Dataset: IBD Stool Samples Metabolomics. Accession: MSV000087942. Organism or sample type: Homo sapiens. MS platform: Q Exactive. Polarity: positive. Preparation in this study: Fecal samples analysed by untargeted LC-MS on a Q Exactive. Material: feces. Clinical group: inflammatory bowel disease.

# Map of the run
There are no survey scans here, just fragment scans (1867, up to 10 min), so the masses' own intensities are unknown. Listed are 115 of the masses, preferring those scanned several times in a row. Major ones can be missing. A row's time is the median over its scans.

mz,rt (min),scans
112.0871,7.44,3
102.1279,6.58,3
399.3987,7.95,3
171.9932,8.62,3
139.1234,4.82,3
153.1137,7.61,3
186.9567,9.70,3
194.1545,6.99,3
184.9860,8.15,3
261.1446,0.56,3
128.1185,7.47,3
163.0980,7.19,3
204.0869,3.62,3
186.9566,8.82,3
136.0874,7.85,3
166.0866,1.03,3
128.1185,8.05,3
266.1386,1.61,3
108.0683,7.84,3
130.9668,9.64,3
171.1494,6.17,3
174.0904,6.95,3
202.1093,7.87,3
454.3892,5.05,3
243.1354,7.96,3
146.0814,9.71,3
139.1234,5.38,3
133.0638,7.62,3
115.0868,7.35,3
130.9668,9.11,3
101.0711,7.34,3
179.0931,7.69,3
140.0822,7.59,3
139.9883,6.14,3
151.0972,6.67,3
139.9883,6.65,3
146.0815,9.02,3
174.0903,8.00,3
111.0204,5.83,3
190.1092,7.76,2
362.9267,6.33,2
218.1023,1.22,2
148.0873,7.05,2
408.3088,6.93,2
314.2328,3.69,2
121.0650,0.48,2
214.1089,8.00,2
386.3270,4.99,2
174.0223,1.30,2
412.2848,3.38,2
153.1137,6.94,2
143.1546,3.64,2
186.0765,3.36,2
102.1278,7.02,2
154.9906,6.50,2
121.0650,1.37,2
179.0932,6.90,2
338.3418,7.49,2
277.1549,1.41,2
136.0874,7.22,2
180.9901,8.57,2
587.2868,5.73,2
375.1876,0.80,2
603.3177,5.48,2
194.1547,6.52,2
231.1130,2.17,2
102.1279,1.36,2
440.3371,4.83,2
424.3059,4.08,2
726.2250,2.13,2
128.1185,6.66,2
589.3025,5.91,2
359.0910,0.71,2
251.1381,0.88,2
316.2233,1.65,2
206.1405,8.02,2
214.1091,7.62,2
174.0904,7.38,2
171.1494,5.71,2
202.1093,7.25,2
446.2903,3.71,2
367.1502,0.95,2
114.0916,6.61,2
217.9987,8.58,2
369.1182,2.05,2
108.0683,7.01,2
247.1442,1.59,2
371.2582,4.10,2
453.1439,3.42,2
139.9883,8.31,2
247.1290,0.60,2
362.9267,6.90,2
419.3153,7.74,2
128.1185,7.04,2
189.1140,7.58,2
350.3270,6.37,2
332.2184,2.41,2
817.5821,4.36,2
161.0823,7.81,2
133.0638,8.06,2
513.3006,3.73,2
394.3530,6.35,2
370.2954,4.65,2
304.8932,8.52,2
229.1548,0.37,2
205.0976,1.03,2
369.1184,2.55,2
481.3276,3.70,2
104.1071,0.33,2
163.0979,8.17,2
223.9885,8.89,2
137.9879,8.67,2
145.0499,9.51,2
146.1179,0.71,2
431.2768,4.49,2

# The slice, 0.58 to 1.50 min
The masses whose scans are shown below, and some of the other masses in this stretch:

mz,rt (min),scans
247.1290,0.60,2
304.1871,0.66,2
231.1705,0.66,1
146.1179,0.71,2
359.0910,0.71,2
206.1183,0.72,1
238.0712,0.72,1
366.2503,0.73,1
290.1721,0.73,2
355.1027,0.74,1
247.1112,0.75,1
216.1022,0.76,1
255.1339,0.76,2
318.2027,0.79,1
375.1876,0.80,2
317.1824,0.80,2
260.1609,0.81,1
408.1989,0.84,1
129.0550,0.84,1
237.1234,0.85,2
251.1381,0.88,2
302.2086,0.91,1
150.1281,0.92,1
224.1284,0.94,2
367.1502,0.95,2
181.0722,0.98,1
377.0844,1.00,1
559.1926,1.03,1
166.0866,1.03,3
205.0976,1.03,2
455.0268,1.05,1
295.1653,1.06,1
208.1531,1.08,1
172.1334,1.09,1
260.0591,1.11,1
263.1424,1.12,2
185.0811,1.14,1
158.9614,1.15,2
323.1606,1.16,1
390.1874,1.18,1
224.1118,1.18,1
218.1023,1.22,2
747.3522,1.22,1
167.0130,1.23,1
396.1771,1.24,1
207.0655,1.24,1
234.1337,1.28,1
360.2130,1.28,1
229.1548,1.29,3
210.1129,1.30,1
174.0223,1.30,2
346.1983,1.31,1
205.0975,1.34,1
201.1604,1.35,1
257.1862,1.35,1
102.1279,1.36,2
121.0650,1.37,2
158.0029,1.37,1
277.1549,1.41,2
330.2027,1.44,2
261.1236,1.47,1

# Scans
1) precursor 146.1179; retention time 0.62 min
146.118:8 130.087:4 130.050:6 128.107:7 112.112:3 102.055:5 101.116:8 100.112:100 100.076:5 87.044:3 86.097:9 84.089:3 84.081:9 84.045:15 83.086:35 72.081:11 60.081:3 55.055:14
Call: Ion formula C7H16NO2+; adduct and structure open. Class: Carboxylic acids and derivatives.
Peak formulas, by exact mass:
m/z 146.118 C7H16NO2+ (precursor)
m/z 130.087 C6H12NO2+ loss of CH4
m/z 128.107 C7H14NO+ loss of H2O
m/z 102.055 C4H8NO2+ loss of C3H8
m/z 100.112 C6H14N+ loss of CH2O2
m/z 100.076 C5H10NO+ loss of C2H6O
m/z 86.097 C5H12N+ loss of C2H4O2
m/z 84.081 C5H10N+ loss of C2H6O2
m/z 84.045 C4H6NO+
m/z 83.086 C6H11+ loss of CH5NO2
m/z 72.081 C4H10N+ loss of C3H6O2
m/z 55.055 C4H7+ loss of C3H9NO2

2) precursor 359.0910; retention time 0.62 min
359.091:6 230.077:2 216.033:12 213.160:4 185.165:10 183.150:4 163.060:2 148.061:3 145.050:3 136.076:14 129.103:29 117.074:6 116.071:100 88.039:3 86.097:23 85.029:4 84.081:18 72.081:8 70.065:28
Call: Ion C14H19N2O7S+, likely [M+H]+ of C14H18N2O7S; structure open. Class: Carboxylic acids and derivatives.
Chance of each structure for C14H18N2O7S [M+H]+:
NC(Cc1ccc(OS(=O)(=O)O)cc1)C(=O)N1CCCC1C(=O)O (in silico) (0.21)
not listed (0.79)
Peak formulas, by exact mass:
m/z 359.091 C14H19N2O7S+ (precursor)
m/z 216.033 C8H10NO4S+
m/z 136.076 C8H10NO+
m/z 129.103 C6H13N2O+
m/z 116.071 C5H10NO2+
m/z 86.097 C5H12N+
m/z 85.029 C4H5O2+
m/z 84.081 C5H10N+
m/z 72.081 C4H10N+
m/z 70.065 C4H8N+

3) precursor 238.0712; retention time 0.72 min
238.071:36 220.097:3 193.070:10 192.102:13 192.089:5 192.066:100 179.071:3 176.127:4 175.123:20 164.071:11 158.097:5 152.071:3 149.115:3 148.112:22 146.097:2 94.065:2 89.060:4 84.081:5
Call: Ion C11H12NO5+, likely [M+H]+ of C11H11NO5; structure open.
Peak formulas, by exact mass:
m/z 238.071 C11H12NO5+ (precursor)
m/z 192.066 C10H10NO3+ loss of CH2O2
m/z 164.071 C9H10NO2+ loss of C2H2O3

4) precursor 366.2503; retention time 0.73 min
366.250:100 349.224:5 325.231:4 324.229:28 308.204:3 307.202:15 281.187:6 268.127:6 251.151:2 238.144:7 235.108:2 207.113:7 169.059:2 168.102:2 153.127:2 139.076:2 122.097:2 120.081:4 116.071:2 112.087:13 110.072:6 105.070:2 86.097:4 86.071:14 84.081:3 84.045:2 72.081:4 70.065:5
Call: Ion C18H32N5O3+, likely [M+H]+ of C18H31N5O3; structure open.
Chance of each structure for C18H31N5O3 [M+H]+:
N=C(N)N1CCN(CCCCN2C(=O)CC3(CCCC3)C(O)C2=O)CC1 (in silico) (0.19)
not listed (0.81)
Peak formulas, by exact mass:
m/z 366.250 C18H32N5O3+ (precursor)
m/z 349.224 C18H29N4O3+ loss of NH3
m/z 324.229 C17H30N3O3+ loss of CH2N2
m/z 307.202 C17H27N2O3+ loss of CH5N3
m/z 281.187 C15H25N2O3+ loss of C3H7N3
m/z 251.151 C12H19N4O2+
m/z 238.144 C13H20NO3+
m/z 235.108 C12H15N2O3+
m/z 207.113 C11H15N2O2+
m/z 168.102 C9H14NO2+
m/z 153.127 C10H17O+
m/z 139.076 C8H11O2+
m/z 122.097 C8H12N+
m/z 120.081 C8H10N+
m/z 116.071 C5H10NO2+
m/z 112.087 C5H10N3+
m/z 110.072 C5H8N3+
m/z 105.070 C8H9+
m/z 86.097 C5H12N+
m/z 86.071 C3H8N3+
m/z 84.081 C5H10N+
m/z 84.045 C4H6NO+
m/z 72.081 C4H10N+
m/z 70.065 C4H8N+

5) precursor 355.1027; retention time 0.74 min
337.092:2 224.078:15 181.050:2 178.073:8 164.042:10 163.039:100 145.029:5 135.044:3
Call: Tentatively Chlorogenic Acid, O=C(C=Cc1ccc(O)c(O)c1)OC1CC(O)(C(=O)O)CC(O)C1O (C16H18O9, [M+H]+). Class: Cinnamic acids and derivatives.
Chance of each structure for C16H18O9 [M+H]+:
Chlorogenic Acid, O=C(C=Cc1ccc(O)c(O)c1)OC1CC(O)(C(=O)O)CC(O)C1O (0.56)
Cryptochlorogenic acid, O=C(C=Cc1ccc(O)c(O)c1)OC1C(O)CC(O)(C(=O)O)CC1O (0.04)
not listed (0.40)
Peak formulas, by exact mass:
m/z 163.039 C9H7O3+
m/z 145.029 C9H5O2+

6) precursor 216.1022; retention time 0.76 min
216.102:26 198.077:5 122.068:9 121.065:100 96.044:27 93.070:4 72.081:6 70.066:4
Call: Ion C13H14NO2+, likely [M+H]+ of C13H13NO2; structure open.
Chance of each structure for C13H14NO2 [M]+:
Oc1ccc(CC[n+]2cccc(O)c2)cc1 (in silico) (0.19)
not listed (0.81)
Peak formulas, by exact mass:
m/z 216.102 C13H14NO2+ (precursor)
m/z 121.065 C8H9O+ loss of C5H5NO
m/z 96.044 C5H6NO+
m/z 93.070 C7H9+

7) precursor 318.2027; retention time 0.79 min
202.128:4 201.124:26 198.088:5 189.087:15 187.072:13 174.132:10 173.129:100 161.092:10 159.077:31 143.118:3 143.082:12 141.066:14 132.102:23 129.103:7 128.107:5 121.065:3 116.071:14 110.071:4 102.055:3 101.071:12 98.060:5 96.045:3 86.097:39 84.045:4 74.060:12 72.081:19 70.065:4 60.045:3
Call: Ion C14H28N3O5+, likely [M+H]+ of C14H27N3O5; structure open. Class: Polypeptides.
Chance of each structure for C14H27N3O5 [M+H]+:
Thr-Val-Val, CC(C)C(NC(=O)C(NC(=O)C(N)C(C)O)C(C)C)C(=O)O (0.15)
Ser-Leu-Val, CC(C)CC(NC(=O)C(N)CO)C(=O)NC(C(=O)O)C(C)C (0.03)
not listed (0.82)
Peak formulas, by exact mass:
m/z 201.124 C9H17N2O3+
m/z 189.087 C7H13N2O4+
m/z 187.072 C7H11N2O4+
m/z 173.129 C8H17N2O2+
m/z 161.092 C6H13N2O3+
m/z 159.077 C6H11N2O3+
m/z 143.082 C6H11N2O2+
m/z 141.066 C6H9N2O2+
m/z 132.102 C6H14NO2+
m/z 129.103 C6H13N2O+
m/z 128.107 C7H14NO+
m/z 116.071 C5H10NO2+
m/z 101.071 C4H9N2O+
m/z 98.060 C5H8NO+
m/z 86.097 C5H12N+
m/z 84.045 C4H6NO+
m/z 74.060 C3H8NO+
m/z 72.081 C4H10N+

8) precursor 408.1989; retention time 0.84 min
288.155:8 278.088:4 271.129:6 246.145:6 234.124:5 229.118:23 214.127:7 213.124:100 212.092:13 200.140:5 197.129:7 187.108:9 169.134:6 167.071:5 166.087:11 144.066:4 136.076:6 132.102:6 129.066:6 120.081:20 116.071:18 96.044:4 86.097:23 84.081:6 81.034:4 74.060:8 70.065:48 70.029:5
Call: Ion C16H30N3O9+, likely [M+H]+ of C16H29N3O9; structure open. This scan alone may not settle the call.
Peak formulas, by exact mass:
m/z 288.155 C12H22N3O5+
m/z 278.088 C10H16NO8+
m/z 271.129 C12H19N2O5+
m/z 246.145 C10H20N3O4+
m/z 229.118 C10H17N2O4+
m/z 213.124 C10H17N2O3+
m/z 212.092 C10H14NO4+
m/z 200.140 C9H18N3O2+
m/z 197.129 C10H17N2O2+
m/z 187.108 C8H15N2O3+
m/z 169.134 C9H17N2O+
m/z 167.071 C9H11O3+
m/z 166.087 C9H12NO2+
m/z 144.066 C6H10NO3+
m/z 136.076 C8H10NO+
m/z 132.102 C6H14NO2+
m/z 129.066 C5H9N2O2+
m/z 120.081 C8H10N+
m/z 116.071 C5H10NO2+
m/z 96.044 C5H6NO+
m/z 86.097 C5H12N+
m/z 84.081 C5H10N+
m/z 81.034 C5H5O+
m/z 74.060 C3H8NO+
m/z 70.065 C4H8N+
m/z 70.029 C3H4NO+

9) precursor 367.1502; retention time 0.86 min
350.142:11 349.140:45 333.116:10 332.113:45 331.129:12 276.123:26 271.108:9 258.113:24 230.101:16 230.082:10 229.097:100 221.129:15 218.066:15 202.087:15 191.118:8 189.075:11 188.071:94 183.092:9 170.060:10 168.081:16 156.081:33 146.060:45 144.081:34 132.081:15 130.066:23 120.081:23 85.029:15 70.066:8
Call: Likely 1-beta-D-Glucopyranosyl-L-tryptophan, NC(Cc1cn(C2OC(CO)C(O)C(O)C2O)c2ccccc12)C(=O)O or a close isomer (C17H22N2O7, [M+H]+).
Peak formulas, by exact mass:
m/z 349.140 C17H21N2O6+ loss of H2O
m/z 332.113 C17H18NO6+ loss of H2O + NH3
m/z 331.129 C17H19N2O5+ loss of 2 H2O
m/z 276.123 C15H18NO4+ loss of C2H5NO3
m/z 271.108 C15H15N2O3+
m/z 258.113 C15H16NO3+
m/z 230.082 C13H12NO3+
m/z 229.097 C13H13N2O2+
m/z 221.129 C12H17N2O2+
m/z 218.066 C8H12NO6+
m/z 202.087 C12H12NO2+
m/z 191.118 C11H15N2O+
m/z 188.071 C11H10NO2+
m/z 183.092 C12H11N2+
m/z 170.060 C11H8NO+
m/z 168.081 C12H10N+
m/z 156.081 C11H10N+
m/z 146.060 C9H8NO+
m/z 144.081 C10H10N+
m/z 132.081 C9H10N+
m/z 130.066 C9H8N+
m/z 120.081 C8H10N+
m/z 85.029 C4H5O2+
m/z 70.066 C4H8N+

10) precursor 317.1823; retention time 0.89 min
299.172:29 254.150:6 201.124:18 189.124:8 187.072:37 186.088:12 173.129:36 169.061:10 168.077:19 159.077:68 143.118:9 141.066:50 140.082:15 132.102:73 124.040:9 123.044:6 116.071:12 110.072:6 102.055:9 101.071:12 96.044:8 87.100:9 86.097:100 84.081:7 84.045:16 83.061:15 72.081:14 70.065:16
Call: [M+H]+ of C13H24N4O5; a weak lead is Gln-Gly-Leu, CC(C)CC(NC(=O)CNC(=O)C(N)CCC(N)=O)C(=O)O or something close to it.
Chance of each structure for C13H24N4O5 [M+H]+:
Gln-Gly-Leu, CC(C)CC(NC(=O)CNC(=O)C(N)CCC(N)=O)C(=O)O (0.23)
not listed (0.77)
Peak formulas, by exact mass:
m/z 299.172 C13H23N4O4+ loss of H2O
m/z 254.150 C12H20N3O3+ loss of CH5NO2
m/z 201.124 C9H17N2O3+
m/z 189.124 C8H17N2O3+
m/z 187.072 C7H11N2O4+
m/z 186.088 C7H12N3O3+
m/z 173.129 C8H17N2O2+
m/z 169.061 C7H9N2O3+
m/z 168.077 C7H10N3O2+
m/z 159.077 C6H11N2O3+
m/z 143.118 C7H15N2O+
m/z 141.066 C6H9N2O2+
m/z 140.082 C6H10N3O+
m/z 132.102 C6H14NO2+
m/z 124.040 C6H6NO2+
m/z 123.044 C7H7O2+
m/z 116.071 C5H10NO2+
m/z 110.072 C5H8N3+
m/z 102.055 C4H8NO2+
m/z 101.071 C4H9N2O+
m/z 96.044 C5H6NO+
m/z 86.097 C5H12N+
m/z 84.081 C5H10N+
m/z 84.045 C4H6NO+
m/z 83.061 C4H7N2+
m/z 72.081 C4H10N+
m/z 70.065 C4H8N+

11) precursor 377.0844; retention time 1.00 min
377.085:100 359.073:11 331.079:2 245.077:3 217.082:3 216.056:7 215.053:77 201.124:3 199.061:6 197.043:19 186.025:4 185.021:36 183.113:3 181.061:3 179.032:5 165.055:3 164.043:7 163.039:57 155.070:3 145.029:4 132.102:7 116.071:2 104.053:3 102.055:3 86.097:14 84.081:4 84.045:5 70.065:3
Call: Precursor loses H2O to 359.073. Fragments with one fitting formula: 132.102 C6H14NO2+, 86.097 C5H12N+, 84.081 C5H10N+, 84.045 C4H6NO+.

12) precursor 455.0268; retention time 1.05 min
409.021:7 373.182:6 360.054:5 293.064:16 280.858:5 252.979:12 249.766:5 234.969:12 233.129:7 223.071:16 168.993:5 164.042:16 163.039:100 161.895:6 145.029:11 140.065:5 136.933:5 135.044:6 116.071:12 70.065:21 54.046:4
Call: Fragments with one fitting formula: 116.071 C5H10NO2+, 70.065 C4H8N+.

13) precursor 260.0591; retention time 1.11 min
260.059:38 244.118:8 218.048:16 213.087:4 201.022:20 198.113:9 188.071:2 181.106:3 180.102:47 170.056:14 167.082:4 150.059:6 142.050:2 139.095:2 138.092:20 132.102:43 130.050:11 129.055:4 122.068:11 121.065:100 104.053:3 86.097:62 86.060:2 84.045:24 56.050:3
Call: [M+H]+ of C10H13NO5S, probably [4-(2-acetamidoethyl)phenyl] hydrogen sulfate, CC(=O)NCCc1ccc(OS(=O)(=O)O)cc1. Class: Organic sulfuric acids and derivatives.
Chance of each structure for C10H13NO5S [M+H]+:
[4-(2-acetamidoethyl)phenyl] hydrogen sulfate, CC(=O)NCCc1ccc(OS(=O)(=O)O)cc1 (0.71)
not listed (0.29)
Peak formulas, by exact mass:
m/z 260.059 C10H14NO5S+ (precursor)
m/z 218.048 C8H12NO4S+ loss of C2H2O
m/z 201.022 C8H9O4S+ (piece *CCc1ccc(OS(=O)(=O)O)cc1)
m/z 180.102 C10H14NO2+ (piece *Oc1ccc(CCNC(C)=O)cc1)
m/z 138.092 C8H12NO+
m/z 130.050 C5H8NO3+
m/z 121.065 C8H9O+
m/z 84.045 C4H6NO+

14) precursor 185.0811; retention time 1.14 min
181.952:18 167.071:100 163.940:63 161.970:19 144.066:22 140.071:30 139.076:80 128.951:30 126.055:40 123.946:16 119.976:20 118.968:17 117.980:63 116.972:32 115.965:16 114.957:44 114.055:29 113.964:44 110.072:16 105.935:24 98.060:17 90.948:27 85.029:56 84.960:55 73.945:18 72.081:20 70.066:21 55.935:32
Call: Precursor loses H2O to 167.071, CH2O2 to 139.076. Fragments with one fitting formula: 144.066 C6H10NO3+, 140.071 C7H10NO2+, 139.076 C8H11O2+, 126.055 C6H8NO2+, 114.055 C5H8NO2+, 110.072 C5H8N3+, 85.029 C4H5O2+.

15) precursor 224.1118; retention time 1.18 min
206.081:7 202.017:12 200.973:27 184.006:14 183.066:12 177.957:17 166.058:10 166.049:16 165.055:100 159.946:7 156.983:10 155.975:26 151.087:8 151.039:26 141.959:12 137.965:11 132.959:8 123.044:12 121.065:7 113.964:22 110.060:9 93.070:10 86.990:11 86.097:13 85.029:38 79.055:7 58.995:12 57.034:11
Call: Fragments with one fitting formula: 121.065 C8H9O+, 110.060 C6H8NO+, 93.070 C7H9+, 86.097 C5H12N+, 79.055 C6H7+, 57.034 C3H5O+.

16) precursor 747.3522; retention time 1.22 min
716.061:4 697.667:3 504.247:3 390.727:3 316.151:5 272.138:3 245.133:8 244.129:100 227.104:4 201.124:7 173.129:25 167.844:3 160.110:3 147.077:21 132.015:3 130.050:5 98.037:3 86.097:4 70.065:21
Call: Fragments with one fitting formula: 173.129 C8H17N2O2+, 147.077 C5H11N2O3+, 70.065 C4H8N+.

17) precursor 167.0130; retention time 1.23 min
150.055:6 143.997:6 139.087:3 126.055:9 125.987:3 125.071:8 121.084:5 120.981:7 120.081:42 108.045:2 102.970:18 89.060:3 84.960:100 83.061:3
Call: Probably not a sample metabolite as such: calcium adduct ion, CaC5H7N2O2+.

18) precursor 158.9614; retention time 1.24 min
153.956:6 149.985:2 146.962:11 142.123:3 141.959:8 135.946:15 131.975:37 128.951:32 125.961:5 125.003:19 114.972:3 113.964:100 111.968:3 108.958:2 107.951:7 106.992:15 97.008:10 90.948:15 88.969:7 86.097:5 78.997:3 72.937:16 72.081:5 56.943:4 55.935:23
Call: Likely salt cluster ion.

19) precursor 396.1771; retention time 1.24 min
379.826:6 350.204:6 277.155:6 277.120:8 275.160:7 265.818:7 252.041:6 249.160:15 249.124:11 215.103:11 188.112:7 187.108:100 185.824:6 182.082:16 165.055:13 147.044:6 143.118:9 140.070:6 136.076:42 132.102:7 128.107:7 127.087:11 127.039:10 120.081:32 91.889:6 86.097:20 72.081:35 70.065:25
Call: [M+H]+ of C18H25N3O7; a weak lead is Asp-Val-Tyr, CC(C)C(NC(=O)C(N)CC(=O)O)C(=O)NC(Cc1ccc(O)cc1)C(=O)O or something close to it. Class: Polypeptides.
Peak formulas, by exact mass:
m/z 277.155 C15H21N2O3+
m/z 275.160 C12H23N2O5+
m/z 249.160 C14H21N2O2+
m/z 249.124 C13H17N2O3+
m/z 215.103 C9H15N2O4+
m/z 187.108 C8H15N2O3+
m/z 182.082 C9H12NO3+
m/z 165.055 C9H9O3+
m/z 147.044 C9H7O2+
m/z 143.118 C7H15N2O+
m/z 140.070 C7H10NO2+
m/z 136.076 C8H10NO+
m/z 132.102 C6H14NO2+
m/z 128.107 C7H14NO+
m/z 127.087 C6H11N2O+
m/z 127.039 C6H7O3+
m/z 120.081 C8H10N+
m/z 86.097 C5H12N+
m/z 72.081 C4H10N+
m/z 70.065 C4H8N+

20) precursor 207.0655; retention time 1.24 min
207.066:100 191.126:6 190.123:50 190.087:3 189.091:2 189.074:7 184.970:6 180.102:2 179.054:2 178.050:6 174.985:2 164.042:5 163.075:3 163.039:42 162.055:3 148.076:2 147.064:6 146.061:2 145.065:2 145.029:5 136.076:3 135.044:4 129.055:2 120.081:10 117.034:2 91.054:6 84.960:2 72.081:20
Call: Fragments with one fitting formula: 91.054 C7H7+, 72.081 C4H10N+.

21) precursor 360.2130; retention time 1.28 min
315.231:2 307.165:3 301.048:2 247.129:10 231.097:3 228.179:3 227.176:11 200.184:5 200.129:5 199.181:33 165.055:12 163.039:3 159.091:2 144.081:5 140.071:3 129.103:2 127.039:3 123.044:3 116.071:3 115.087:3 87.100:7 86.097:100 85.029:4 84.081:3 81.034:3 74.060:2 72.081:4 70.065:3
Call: Ion C16H30N3O6+, likely [M+H]+ of C16H29N3O6; structure open.
Chance of each structure for C16H29N3O6 [M+H]+:
Ile-Ile-Asp, CCC(C)C(N)C(=O)NC(C(=O)NC(CC(=O)O)C(=O)O)C(C)CC (0.11)
Ile-Leu-Asp, CCC(C)C(N)C(=O)NC(CC(C)C)C(=O)NC(CC(=O)O)C(=O)O (0.09)
Leu-Ile-Asp, CCC(C)C(NC(=O)C(N)CC(C)C)C(=O)NC(CC(=O)O)C(=O)O (0.08)
Leu-Leu-Asp, CC(C)CC(N)C(=O)NC(CC(C)C)C(=O)NC(CC(=O)O)C(=O)O (0.06)
not listed (0.66)
Peak formulas, by exact mass:
m/z 247.129 C10H19N2O5+
m/z 227.176 C12H23N2O2+
m/z 200.129 C10H18NO3+
m/z 199.181 C11H23N2O+
m/z 165.055 C9H9O3+
m/z 144.081 C10H10N+
m/z 86.097 C5H12N+
m/z 85.029 C4H5O2+
m/z 72.081 C4H10N+

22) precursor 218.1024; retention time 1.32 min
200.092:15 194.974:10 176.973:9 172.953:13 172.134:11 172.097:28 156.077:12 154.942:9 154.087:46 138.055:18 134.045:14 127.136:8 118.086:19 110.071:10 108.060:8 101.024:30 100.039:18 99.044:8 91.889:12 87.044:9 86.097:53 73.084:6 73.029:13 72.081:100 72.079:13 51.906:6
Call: Tentatively 2-(3-carboxypropanoylamino)-3-methylbutanoic acid, CC(C)C(NC(=O)CCC(=O)O)C(=O)O (C9H15NO5, [M+H]+). Class: Carboxylic acids and derivatives.
Chance of each structure for C9H15NO5 [M+H]+:
2-(3-carboxypropanoylamino)-3-methylbutanoic acid, CC(C)C(NC(=O)CCC(=O)O)C(=O)O (0.55)
N-(3-carboxypropanoyl)-norvaline, CCCC(NC(=O)CCC(=O)O)C(=O)O (0.04)
not listed (0.41)
Peak formulas, by exact mass:
m/z 200.092 C9H14NO4+ loss of H2O
m/z 172.097 C8H14NO3+ loss of CH2O2
m/z 154.087 C8H12NO2+ loss of CH2O2 + H2O
m/z 138.055 C7H8NO2+
m/z 134.045 C4H8NO4+ loss of C5H8O
m/z 118.086 C5H12NO2+
m/z 101.024 C4H5O3+
m/z 100.039 C4H6NO2+
m/z 99.044 C5H7O2+
m/z 87.044 C4H7O2+
m/z 86.097 C5H12N+
m/z 73.029 C3H5O2+
m/z 72.081 C4H10N+

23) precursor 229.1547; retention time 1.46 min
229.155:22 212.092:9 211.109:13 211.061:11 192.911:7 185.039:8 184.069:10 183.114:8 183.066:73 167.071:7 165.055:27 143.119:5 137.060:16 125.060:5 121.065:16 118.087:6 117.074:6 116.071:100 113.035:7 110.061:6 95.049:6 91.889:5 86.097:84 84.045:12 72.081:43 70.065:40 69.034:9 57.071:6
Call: Ion C11H21N2O3+, likely [M+H]+ of C11H20N2O3; structure open. Class: Carboxylic acids and derivatives.
Chance of each structure for C11H20N2O3 [M+H]+:
Leucylproline, CC(C)CC(N)C(=O)N1CCCC1C(=O)O (0.20)
H-Ile-Pro-OH, CCC(C)C(N)C(=O)N1CCCC1C(=O)O (0.04)
not listed (0.76)
Peak formulas, by exact mass:
m/z 229.155 C11H21N2O3+ (precursor)
m/z 183.114 C9H15N2O2+ loss of C2H6O
m/z 143.119 C7H15N2O+ loss of C4H6O2
m/z 137.060 C8H9O2+
m/z 125.060 C7H9O2+
m/z 121.065 C8H9O+
m/z 118.087 C5H12NO2+
m/z 116.071 C5H10NO2+
m/z 113.035 C4H5N2O2+
m/z 110.061 C6H8NO+
m/z 95.049 C6H7O+
m/z 86.097 C5H12N+
m/z 84.045 C4H6NO+
m/z 72.081 C4H10N+
m/z 70.065 C4H8N+
m/z 69.034 C4H5O+
m/z 57.071 C4H9+

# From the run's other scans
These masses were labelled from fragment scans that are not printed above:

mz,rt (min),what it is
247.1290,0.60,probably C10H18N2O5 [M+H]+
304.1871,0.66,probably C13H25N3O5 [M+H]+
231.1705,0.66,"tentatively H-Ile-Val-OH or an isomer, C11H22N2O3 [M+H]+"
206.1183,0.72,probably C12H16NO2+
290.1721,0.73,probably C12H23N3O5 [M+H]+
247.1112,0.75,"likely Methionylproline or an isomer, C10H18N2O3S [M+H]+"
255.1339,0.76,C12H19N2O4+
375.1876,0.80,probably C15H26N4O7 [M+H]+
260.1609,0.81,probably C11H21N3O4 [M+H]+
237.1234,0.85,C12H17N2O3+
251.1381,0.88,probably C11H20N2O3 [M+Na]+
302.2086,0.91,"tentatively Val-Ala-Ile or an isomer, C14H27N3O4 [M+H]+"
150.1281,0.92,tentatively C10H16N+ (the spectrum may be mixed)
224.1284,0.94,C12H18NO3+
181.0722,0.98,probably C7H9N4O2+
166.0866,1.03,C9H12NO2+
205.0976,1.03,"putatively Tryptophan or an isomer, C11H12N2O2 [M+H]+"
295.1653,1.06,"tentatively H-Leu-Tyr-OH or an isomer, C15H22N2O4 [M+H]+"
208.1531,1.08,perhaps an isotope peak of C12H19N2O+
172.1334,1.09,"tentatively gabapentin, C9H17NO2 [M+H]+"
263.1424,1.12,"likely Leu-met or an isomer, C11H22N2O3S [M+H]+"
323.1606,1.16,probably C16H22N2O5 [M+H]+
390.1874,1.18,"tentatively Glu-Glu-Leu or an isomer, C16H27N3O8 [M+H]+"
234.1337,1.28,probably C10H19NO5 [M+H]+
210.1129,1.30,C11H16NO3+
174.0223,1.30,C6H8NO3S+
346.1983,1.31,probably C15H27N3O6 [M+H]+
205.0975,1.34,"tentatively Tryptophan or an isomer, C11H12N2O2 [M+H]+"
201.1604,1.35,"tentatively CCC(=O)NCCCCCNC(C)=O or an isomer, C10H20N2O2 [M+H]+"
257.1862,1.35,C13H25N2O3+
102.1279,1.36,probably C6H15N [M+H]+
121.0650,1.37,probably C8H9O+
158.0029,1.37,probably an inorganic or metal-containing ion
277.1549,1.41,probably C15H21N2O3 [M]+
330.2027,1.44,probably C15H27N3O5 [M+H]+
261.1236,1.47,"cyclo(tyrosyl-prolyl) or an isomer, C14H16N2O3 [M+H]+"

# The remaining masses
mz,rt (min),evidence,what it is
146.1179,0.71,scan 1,C7H16NO2+
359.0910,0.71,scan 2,probably C14H18N2O7S [M+H]+
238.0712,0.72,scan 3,probably C11H11NO5 [M+H]+
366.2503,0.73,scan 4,probably C18H31N5O3 [M+H]+
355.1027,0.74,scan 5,"tentatively Chlorogenic Acid, C16H18O9 [M+H]+"
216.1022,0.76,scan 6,probably C13H13NO2 [M+H]+
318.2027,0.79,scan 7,probably C14H27N3O5 [M+H]+
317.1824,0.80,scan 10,"tentatively Gln-Gly-Leu or an isomer, C13H24N4O5 [M+H]+"
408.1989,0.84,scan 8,probably C16H29N3O9 [M+H]+
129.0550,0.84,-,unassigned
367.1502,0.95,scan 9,"likely 1-beta-D-Glucopyranosyl-L-tryptophan or an isomer, C17H22N2O7 [M+H]+"
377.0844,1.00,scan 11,unassigned
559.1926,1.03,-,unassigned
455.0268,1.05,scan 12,unassigned
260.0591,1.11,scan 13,"likely [4-(2-acetamidoethyl)phenyl] hydrogen sulfate, C10H13NO5S [M+H]+"
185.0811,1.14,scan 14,unassigned
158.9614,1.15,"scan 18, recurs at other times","probably a salt cluster ion (perhaps background, or a peak's tail)"
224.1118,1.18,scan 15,unassigned
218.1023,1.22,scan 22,"tentatively 2-(3-carboxypropanoylamino)-3-methylbutanoic acid, C9H15NO5 [M+H]+"
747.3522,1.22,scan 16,unassigned
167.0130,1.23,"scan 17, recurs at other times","probably a calcium adduct ion (perhaps background, or a peak's tail)"
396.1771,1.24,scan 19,"tentatively Asp-Val-Tyr or an isomer, C18H25N3O7 [M+H]+"
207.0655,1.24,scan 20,unassigned
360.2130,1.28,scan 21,probably C16H29N3O6 [M+H]+
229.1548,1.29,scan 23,probably C11H20N2O3 [M+H]+